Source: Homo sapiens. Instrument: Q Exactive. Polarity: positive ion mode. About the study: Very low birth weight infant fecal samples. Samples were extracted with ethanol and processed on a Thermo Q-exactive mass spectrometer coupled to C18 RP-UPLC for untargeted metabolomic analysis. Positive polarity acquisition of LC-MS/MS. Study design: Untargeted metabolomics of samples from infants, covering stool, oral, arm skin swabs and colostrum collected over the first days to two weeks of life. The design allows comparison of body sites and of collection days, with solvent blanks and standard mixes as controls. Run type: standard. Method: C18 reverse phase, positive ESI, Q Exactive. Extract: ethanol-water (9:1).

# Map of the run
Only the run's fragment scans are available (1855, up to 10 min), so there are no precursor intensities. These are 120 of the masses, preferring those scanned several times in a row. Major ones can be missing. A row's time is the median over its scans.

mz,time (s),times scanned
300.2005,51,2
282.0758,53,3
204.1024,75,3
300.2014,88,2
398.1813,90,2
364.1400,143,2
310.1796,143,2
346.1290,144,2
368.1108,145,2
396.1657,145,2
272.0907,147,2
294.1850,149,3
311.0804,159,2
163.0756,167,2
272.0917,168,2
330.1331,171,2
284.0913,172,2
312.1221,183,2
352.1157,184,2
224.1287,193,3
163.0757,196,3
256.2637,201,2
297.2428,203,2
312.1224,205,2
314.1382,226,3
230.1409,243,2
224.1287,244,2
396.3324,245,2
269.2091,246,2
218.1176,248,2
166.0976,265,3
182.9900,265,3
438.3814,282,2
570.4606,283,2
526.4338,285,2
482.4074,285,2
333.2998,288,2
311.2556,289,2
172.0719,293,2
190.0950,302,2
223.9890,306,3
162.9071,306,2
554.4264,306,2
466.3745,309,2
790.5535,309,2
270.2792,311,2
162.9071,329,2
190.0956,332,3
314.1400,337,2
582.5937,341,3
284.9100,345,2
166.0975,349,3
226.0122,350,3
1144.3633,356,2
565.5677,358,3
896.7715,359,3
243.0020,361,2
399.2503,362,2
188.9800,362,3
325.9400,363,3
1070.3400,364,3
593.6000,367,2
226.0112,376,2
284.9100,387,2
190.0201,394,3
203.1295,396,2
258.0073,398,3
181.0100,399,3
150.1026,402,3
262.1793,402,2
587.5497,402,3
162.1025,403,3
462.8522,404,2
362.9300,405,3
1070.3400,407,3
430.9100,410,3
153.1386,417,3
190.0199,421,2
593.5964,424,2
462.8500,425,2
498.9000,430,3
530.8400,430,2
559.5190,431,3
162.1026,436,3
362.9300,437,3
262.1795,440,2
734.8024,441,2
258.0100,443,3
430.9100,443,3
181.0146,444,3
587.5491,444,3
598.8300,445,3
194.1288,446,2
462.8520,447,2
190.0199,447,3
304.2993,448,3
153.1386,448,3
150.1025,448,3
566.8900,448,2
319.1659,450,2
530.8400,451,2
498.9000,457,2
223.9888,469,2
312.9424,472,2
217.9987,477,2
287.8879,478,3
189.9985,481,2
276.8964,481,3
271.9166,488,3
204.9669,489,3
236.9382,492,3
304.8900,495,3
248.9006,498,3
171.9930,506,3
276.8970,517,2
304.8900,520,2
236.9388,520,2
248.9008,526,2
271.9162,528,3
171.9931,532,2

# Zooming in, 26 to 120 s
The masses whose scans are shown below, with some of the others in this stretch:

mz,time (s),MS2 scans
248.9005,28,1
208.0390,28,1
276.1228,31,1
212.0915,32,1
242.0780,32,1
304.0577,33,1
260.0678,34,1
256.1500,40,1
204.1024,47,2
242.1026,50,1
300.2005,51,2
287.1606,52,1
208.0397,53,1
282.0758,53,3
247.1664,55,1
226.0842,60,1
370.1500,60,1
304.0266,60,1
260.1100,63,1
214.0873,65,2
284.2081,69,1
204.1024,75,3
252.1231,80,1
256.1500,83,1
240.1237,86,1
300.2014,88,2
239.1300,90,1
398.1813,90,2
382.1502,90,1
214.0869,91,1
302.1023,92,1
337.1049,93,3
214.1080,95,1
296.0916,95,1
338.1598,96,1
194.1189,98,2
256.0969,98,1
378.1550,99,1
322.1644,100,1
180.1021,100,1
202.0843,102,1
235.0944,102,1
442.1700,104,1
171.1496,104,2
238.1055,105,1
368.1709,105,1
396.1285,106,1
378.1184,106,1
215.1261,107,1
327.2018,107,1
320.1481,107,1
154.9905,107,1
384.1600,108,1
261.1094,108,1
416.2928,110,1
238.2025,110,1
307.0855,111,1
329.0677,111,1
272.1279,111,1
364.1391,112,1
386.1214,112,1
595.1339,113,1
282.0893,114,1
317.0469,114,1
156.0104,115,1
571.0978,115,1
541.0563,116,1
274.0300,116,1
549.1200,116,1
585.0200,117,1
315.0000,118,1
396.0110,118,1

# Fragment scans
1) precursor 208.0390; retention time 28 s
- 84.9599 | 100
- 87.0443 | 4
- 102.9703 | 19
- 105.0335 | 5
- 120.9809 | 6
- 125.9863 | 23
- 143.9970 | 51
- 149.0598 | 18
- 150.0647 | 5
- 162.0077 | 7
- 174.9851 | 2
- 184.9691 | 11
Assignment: Likely calcium adduct ion: CaC7H10N3O2+. A better scan would help confirm this.

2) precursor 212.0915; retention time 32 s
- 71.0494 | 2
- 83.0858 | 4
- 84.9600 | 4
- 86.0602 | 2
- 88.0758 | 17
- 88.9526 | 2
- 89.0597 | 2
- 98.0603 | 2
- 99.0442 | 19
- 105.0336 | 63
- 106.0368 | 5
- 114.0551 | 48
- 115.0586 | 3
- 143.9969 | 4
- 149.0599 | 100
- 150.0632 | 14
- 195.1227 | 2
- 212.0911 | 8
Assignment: Tentative composition C10H14NO4+. A better scan would help confirm this.
Annotated peaks:
  m/z 212.0911 C10H14NO4+ precursor
  m/z 149.0599 C9H9O2+
  m/z 114.0551 C5H8NO2+
  m/z 105.0336 C7H5O+
  m/z 99.0442 C5H7O2+
  m/z 88.0758 C4H10NO+

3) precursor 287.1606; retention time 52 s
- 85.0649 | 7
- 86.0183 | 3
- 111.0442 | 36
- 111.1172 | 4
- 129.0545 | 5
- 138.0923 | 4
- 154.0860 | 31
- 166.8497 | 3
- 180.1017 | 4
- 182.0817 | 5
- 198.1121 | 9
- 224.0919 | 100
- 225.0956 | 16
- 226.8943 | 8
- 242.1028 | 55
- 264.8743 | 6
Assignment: Tentative composition C13H23N2O5+. This ion alone may not settle the call.
Annotated peaks:
  m/z 242.1028 C11H16NO5+
  m/z 224.0919 C11H14NO4+
  m/z 198.1121 C10H16NO3+
  m/z 182.0817 C9H12NO3+
  m/z 180.1017 C10H14NO2+
  m/z 154.0860 C8H12NO2+
  m/z 138.0923 C8H12NO+
  m/z 129.0545 C6H9O3+
  m/z 111.1172 C8H15+
  m/z 111.0442 C6H7O2+
  m/z 85.0649 C5H9O+

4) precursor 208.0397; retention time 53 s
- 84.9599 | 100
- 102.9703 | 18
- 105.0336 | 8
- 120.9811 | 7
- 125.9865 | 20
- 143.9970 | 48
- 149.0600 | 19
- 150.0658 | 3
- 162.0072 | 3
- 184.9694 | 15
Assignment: Likely calcium adduct ion: CaC7H10N3O2+. A better scan would help confirm this.

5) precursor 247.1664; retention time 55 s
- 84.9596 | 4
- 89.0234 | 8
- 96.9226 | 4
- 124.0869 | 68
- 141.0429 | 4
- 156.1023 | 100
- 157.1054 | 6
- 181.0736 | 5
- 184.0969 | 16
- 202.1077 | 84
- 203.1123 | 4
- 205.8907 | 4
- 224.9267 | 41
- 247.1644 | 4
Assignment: The ion at 124.0869 would be the monomer if this is a proton-bound dimer. Losses from the precursor: C2H7N to 202.1077, C3H9NO2 to 156.1023. Small ions: 156.1023 C8H14NO2+, 124.0869 C6H10N3+, 89.0234 C3H5O3+.

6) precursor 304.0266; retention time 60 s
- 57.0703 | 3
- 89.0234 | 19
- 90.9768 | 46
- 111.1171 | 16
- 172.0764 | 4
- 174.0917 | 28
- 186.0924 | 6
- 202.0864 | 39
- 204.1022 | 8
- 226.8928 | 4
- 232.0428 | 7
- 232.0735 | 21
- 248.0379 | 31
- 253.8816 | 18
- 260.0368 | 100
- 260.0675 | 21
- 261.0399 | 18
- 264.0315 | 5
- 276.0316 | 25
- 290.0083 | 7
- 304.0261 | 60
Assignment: Losses from the precursor: CO to 276.0316, CO2 to 260.0368. Small ions: 89.0234 C3H5O3+.

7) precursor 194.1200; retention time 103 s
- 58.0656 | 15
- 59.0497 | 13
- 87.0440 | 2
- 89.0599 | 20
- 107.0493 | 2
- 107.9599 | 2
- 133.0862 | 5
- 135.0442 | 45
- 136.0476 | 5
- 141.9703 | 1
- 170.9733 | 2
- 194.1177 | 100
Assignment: Ion C11H16NO2+, likely [M+H]+ of C11H15NO2; structure open.
Annotated peaks:
  m/z 194.1177 C11H16NO2+ precursor
  m/z 135.0442 C8H7O2+
  m/z 107.0493 C7H7O+
  m/z 87.0440 C4H7O2+
  m/z 59.0497 C3H7O+
  m/z 58.0656 C3H8N+
Possible structures for C11H15NO2 [M+H]+ (probability):
  Butyl 4-aminobenzoate, CCCCOC(=O)c1ccc(N)cc1 (0.20)
  pentyl pyridine-4-carboxylate, CCCCCOC(=O)c1ccncc1 (0.04)
  not listed (0.76)

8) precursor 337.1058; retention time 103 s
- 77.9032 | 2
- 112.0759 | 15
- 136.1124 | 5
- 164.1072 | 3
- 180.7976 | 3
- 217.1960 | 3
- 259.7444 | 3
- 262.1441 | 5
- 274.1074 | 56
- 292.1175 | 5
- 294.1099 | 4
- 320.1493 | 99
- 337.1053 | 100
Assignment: Small ions: 136.1124 C9H14N+, 112.0759 C6H10NO+.

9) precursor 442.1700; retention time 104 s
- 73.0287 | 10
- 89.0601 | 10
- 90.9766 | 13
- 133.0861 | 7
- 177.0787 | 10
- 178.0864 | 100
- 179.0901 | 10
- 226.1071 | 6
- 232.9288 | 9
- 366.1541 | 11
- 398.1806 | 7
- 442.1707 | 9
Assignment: Tentative composition C20H28NO10+.
Annotated peaks:
  m/z 442.1707 C20H28NO10+ precursor
  m/z 398.1806 C19H28NO8+
  m/z 366.1541 C18H24NO7+
  m/z 226.1071 C11H16NO4+
  m/z 178.0864 C10H12NO2+
  m/z 133.0861 C6H13O3+
  m/z 89.0601 C4H9O2+
  m/z 73.0287 C3H5O2+

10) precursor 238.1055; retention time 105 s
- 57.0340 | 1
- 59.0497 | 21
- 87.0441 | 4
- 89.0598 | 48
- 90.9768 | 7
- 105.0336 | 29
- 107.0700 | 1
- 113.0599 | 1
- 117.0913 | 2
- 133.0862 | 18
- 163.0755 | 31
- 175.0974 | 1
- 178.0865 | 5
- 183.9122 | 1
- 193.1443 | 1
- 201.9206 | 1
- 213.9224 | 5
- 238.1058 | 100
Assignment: Tentative composition C10H17NNaO4+. This ion alone may not settle the call.
Annotated peaks:
  m/z 238.1058 C10H17NNaO4+ precursor
  m/z 178.0865 C10H12NO2+
  m/z 163.0755 C10H11O2+
  m/z 133.0862 C6H13O3+
  m/z 105.0336 C7H5O+
  m/z 89.0598 C4H9O2+
  m/z 87.0441 C4H7O2+
  m/z 59.0497 C3H7O+

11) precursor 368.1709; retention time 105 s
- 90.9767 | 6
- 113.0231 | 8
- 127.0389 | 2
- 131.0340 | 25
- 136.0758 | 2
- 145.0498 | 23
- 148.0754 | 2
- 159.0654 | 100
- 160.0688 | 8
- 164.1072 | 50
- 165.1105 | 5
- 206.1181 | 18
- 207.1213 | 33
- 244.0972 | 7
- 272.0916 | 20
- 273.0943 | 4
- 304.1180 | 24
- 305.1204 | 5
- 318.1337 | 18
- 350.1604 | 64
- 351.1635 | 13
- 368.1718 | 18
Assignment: Ion C18H26NO7+, likely [M+H]+ of C18H25NO7; structure open.
Annotated peaks:
  m/z 368.1718 C18H26NO7+ precursor
  m/z 350.1604 C18H24NO6+
  m/z 318.1337 C17H20NO5+
  m/z 304.1180 C16H18NO5+
  m/z 272.0916 C15H14NO4+
  m/z 206.1181 C12H16NO2+
  m/z 164.1072 C10H14NO+
  m/z 159.0654 C7H11O4+
  m/z 145.0498 C6H9O4+
  m/z 131.0340 C5H7O4+
  m/z 113.0231 C5H5O3+

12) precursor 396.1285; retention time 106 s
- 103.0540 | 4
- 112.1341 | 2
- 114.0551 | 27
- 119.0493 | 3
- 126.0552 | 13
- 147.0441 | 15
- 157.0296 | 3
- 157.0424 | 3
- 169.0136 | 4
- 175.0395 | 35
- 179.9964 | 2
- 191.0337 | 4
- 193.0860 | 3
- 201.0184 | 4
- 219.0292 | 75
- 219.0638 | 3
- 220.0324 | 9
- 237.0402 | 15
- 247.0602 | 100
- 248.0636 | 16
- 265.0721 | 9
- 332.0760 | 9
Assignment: Small ions: 126.0552 C6H8NO2+, 114.0551 C5H8NO2+.

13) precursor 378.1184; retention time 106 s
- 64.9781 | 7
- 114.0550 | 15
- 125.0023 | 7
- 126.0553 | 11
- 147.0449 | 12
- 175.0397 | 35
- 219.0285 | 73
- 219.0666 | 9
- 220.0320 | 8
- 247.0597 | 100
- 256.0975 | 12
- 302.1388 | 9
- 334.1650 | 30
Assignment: Tentative composition C18H20NO8+.
Annotated peaks:
  m/z 256.0975 C15H14NO3+
  m/z 247.0597 C13H11O5+
  m/z 219.0285 C11H7O5+
  m/z 175.0397 C10H7O3+
  m/z 147.0449 C9H7O2+
  m/z 126.0553 C6H8NO2+
  m/z 114.0550 C5H8NO2+

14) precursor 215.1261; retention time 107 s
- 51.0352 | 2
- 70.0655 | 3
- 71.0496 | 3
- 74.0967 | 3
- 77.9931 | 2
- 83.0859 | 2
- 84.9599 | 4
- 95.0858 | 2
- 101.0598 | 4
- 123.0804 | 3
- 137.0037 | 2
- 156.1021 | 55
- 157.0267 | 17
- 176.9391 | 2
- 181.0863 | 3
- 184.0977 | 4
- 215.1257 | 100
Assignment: Small ions: 156.1021 C8H14NO2+, 123.0804 C8H11O+, 101.0598 C5H9O2+, 74.0967 C4H12N+.

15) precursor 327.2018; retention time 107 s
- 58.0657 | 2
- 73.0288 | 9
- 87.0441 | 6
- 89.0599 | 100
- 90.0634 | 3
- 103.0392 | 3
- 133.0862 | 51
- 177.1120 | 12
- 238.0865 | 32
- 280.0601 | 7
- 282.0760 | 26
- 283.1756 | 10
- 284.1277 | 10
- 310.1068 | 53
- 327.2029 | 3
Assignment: C14H30O8, seen as [M+H]+; assigned to heptaethylene glycol, OCCOCCOCCOCCOCCOCCOCCO. Likely class: Organooxygen compounds. A better scan would help confirm this.
Annotated peaks:
  m/z 327.2029 C14H31O8+ precursor
  m/z 283.1756 C12H27O7+
  m/z 177.1120 C8H17O4+ (*CCOCCOCCOCCO)
  m/z 133.0862 C6H13O3+ (*CCOCCOCCO)
  m/z 89.0599 C4H9O2+ (*CCOCCO)
  m/z 87.0441 C4H7O2+
  m/z 73.0288 C3H5O2+
Possible structures for C14H30O8 [M+H]+ (probability):
  heptaethylene glycol, OCCOCCOCCOCCOCCOCCOCCO (0.92)
  not listed (0.08)

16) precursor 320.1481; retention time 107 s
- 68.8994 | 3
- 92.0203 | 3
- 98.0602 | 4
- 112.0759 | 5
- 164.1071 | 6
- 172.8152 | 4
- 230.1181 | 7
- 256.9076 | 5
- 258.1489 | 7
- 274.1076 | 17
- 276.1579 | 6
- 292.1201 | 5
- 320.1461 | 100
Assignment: Losses from the precursor: CO2 to 276.1579. Small ions: 164.1071 C10H14NO+, 112.0759 C6H10NO+, 98.0602 C5H8NO+.

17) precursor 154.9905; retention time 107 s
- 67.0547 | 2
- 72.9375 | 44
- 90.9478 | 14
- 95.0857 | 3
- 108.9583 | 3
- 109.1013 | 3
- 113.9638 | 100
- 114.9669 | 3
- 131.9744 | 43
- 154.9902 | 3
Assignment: Reads as inorganic or metal-containing ion.

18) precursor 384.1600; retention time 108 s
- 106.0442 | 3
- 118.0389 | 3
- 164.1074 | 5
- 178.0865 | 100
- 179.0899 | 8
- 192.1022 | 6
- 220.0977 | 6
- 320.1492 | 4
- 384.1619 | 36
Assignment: Tentative composition C17H26N3O5S+.
Annotated peaks:
  m/z 384.1619 C17H26N3O5S+ precursor
  m/z 320.1492 C17H22NO5+
  m/z 220.0977 C12H14NO3+
  m/z 192.1022 C11H14NO2+
  m/z 178.0865 C10H12NO2+
  m/z 164.1074 C10H14NO+

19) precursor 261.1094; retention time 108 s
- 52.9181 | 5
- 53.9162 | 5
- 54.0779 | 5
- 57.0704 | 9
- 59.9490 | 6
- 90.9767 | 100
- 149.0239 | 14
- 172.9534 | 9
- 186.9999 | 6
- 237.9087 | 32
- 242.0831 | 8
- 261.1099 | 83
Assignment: Reads as inorganic or metal-containing ion.

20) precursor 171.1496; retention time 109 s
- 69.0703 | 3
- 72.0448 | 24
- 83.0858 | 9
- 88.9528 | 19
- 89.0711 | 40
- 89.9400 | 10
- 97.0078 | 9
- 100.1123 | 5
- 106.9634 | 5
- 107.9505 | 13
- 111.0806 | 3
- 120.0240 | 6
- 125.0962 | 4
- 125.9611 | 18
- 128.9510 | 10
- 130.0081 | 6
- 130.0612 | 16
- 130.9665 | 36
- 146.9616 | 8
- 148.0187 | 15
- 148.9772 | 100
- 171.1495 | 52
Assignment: Tentative composition C9H19N2O+. Much of the strong signal is not assigned to this ion.

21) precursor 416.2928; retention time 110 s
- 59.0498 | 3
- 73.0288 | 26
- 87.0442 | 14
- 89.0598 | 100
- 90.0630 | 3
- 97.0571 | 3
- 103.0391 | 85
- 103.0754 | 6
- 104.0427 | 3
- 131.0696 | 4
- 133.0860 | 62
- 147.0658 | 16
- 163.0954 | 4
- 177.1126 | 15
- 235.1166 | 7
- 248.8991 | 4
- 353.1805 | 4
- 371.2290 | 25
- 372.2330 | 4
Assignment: Small ions: 133.0860 C6H13O3+, 103.0754 C5H11O2+, 103.0391 C4H7O3+, 89.0598 C4H9O2+, 87.0442 C4H7O2+, 73.0288 C3H5O2+. Possible markers: 133.0860 (polyethylene glycol unit), 89.0598 (polyethylene glycol unit).

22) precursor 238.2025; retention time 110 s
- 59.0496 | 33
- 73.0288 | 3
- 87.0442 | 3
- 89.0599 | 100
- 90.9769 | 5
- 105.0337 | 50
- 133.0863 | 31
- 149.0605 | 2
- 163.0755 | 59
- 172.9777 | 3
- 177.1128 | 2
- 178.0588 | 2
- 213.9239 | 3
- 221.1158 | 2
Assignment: Unknown.

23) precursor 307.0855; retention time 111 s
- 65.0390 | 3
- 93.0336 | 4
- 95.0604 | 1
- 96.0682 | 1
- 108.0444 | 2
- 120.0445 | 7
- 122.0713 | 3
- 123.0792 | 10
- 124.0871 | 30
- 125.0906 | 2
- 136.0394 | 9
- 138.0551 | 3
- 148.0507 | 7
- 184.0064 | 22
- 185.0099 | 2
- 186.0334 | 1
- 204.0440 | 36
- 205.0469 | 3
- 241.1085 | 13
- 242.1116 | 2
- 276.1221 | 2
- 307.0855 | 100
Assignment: Likely Cc1cc(C)nc(NS(=O)(=O)c2ccc(NC=O)cc2)n1 (C13H14N4O3S, [M+H]+). Likely class: Benzene and substituted derivatives.
Annotated peaks:
  m/z 307.0855 C13H15N4O3S+ precursor
  m/z 241.1085 C13H13N4O+
  m/z 204.0440 C6H10N3O3S+
  m/z 184.0064 C7H6NO3S+ (*S(=O)(=O)c1ccc(NC=O)cc1)
  m/z 148.0507 C7H6N3O+
  m/z 138.0551 C7H8NO2+
  m/z 136.0394 C7H6NO2+
  m/z 124.0871 C6H10N3+ (*Nc1nc(C)cc(C)n1)
  m/z 123.0792 C6H9N3+•
  m/z 122.0713 C6H8N3+ (*Nc1nc(C)cc(C)n1)
  m/z 120.0445 C7H6NO+ (*c1ccc(NC=O)cc1)
  m/z 108.0444 C6H6NO+
  m/z 93.0336 C6H5O+
  m/z 65.0390 C5H5+
Possible structures for C13H14N4O3S [M+H]+ (probability):
  Cc1cc(C)nc(NS(=O)(=O)c2ccc(NC=O)cc2)n1 (0.73)
  not listed (0.27)

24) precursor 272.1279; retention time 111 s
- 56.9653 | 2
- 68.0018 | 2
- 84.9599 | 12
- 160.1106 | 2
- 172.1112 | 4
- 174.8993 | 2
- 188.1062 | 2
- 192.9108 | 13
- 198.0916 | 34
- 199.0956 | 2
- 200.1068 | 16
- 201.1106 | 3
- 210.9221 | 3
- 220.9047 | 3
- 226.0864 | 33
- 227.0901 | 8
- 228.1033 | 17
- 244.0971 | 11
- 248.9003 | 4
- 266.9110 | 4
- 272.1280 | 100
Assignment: Ion C16H18NO3+, likely [M+H]+ of C16H17NO3; structure open. A better scan would help confirm this.
Annotated peaks:
  m/z 272.1280 C16H18NO3+ precursor
  m/z 244.0971 C14H14NO3+
  m/z 226.0864 C14H12NO2+
  m/z 200.1068 C13H14NO+
  m/z 198.0916 C13H12NO+
  m/z 172.1112 C12H14N+

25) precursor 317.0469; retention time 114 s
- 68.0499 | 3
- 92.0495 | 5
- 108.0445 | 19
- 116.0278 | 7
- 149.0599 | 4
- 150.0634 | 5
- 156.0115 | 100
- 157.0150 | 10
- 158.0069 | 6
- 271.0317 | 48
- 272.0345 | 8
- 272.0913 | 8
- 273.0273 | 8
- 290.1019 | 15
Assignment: Small ions: 108.0445 C6H6NO+, 92.0495 C6H6N+.

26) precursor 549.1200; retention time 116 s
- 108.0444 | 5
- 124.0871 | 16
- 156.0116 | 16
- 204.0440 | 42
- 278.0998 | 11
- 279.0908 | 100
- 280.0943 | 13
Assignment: Small ions: 124.0871 C6H10N3+, 108.0444 C6H6NO+.

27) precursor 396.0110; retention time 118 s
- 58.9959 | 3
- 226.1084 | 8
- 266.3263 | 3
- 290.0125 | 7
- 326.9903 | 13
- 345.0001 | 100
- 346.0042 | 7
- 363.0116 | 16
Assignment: Formula candidates: C15H11FN3O5S2+ 0.11.

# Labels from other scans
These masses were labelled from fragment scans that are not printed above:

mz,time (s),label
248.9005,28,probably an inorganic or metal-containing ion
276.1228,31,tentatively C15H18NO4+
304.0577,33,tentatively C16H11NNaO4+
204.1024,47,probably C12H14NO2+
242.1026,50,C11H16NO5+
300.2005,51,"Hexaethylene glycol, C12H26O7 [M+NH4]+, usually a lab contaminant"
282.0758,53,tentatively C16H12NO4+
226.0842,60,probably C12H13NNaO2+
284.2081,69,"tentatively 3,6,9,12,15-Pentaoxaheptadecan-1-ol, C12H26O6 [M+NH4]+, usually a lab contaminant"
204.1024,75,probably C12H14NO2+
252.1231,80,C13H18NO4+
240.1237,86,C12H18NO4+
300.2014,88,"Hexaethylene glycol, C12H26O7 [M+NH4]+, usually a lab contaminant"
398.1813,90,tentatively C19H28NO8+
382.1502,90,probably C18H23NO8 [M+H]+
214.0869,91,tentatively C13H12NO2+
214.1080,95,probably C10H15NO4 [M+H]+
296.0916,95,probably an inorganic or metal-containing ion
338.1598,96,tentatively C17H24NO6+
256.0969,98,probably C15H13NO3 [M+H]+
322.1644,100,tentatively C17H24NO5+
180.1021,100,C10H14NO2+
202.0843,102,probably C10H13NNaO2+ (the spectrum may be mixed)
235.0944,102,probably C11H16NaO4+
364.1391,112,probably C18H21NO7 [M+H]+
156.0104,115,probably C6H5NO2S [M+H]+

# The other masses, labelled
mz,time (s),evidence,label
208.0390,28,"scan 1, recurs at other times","probably a calcium adduct ion (perhaps background, or a peak's tail)"
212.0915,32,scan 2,tentatively C10H14NO4+
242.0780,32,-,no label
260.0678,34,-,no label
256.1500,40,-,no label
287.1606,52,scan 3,tentatively C13H23N2O5+
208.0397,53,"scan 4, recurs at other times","probably a calcium adduct ion (perhaps background, or a peak's tail)"
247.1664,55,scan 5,no label
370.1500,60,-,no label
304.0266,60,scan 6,no label
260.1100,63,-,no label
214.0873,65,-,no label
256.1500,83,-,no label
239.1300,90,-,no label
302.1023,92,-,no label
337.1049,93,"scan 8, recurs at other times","no label (perhaps background, or a peak's tail)"
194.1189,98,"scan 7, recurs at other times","probably C11H15NO2 [M+H]+ (perhaps background, or a peak's tail)"
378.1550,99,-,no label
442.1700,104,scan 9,tentatively C20H28NO10+
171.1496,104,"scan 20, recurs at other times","tentatively C9H19N2O+ (the spectrum may be mixed) (perhaps background, or a peak's tail)"
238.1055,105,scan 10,tentatively C10H17NNaO4+
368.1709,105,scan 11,probably C18H25NO7 [M+H]+
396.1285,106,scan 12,no label
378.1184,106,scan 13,tentatively C18H20NO8+
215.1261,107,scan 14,no label
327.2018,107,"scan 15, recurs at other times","likely heptaethylene glycol, C14H30O8 [M+H]+, usually a lab contaminant (perhaps background, or a peak's tail)"
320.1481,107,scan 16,no label
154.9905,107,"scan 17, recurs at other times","probably an inorganic or metal-containing ion (perhaps background, or a peak's tail)"
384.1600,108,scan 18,tentatively C17H26N3O5S+
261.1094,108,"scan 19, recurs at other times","probably an inorganic or metal-containing ion (perhaps background, or a peak's tail)"
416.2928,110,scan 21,no label
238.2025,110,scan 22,no label
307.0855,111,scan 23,"likely Cc1cc(C)nc(NS(=O)(=O)c2ccc(NC=O)cc2)n1, C13H14N4O3S [M+H]+"
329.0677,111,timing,probably [M+Na]+ of the molecule that gives 307.0855 (likely Cc1cc(C)nc(NS(=O)(=O)c2ccc(NC=O)cc2)n1)
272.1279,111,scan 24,probably C16H17NO3 [M+H]+
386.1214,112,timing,probably [M+Na]+ of the molecule that gives 364.1391 (C18H21NO7)
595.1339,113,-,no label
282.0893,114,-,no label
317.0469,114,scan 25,no label
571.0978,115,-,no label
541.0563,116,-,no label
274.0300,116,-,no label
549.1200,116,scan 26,no label
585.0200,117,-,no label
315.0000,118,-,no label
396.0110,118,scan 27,no label

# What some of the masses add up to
- At 111 s, 2 masses probably come from one molecule, likely Cc1cc(C)nc(NS(=O)(=O)c2ccc(NC=O)cc2)n1 (C13H14N4O3S): 307.0855 [M+H]+ and 329.0677 [M+Na]+.
- At 112 s, 2 masses probably come from one molecule, C18H21NO7: 364.1391 [M+H]+ and 386.1214 [M+Na]+.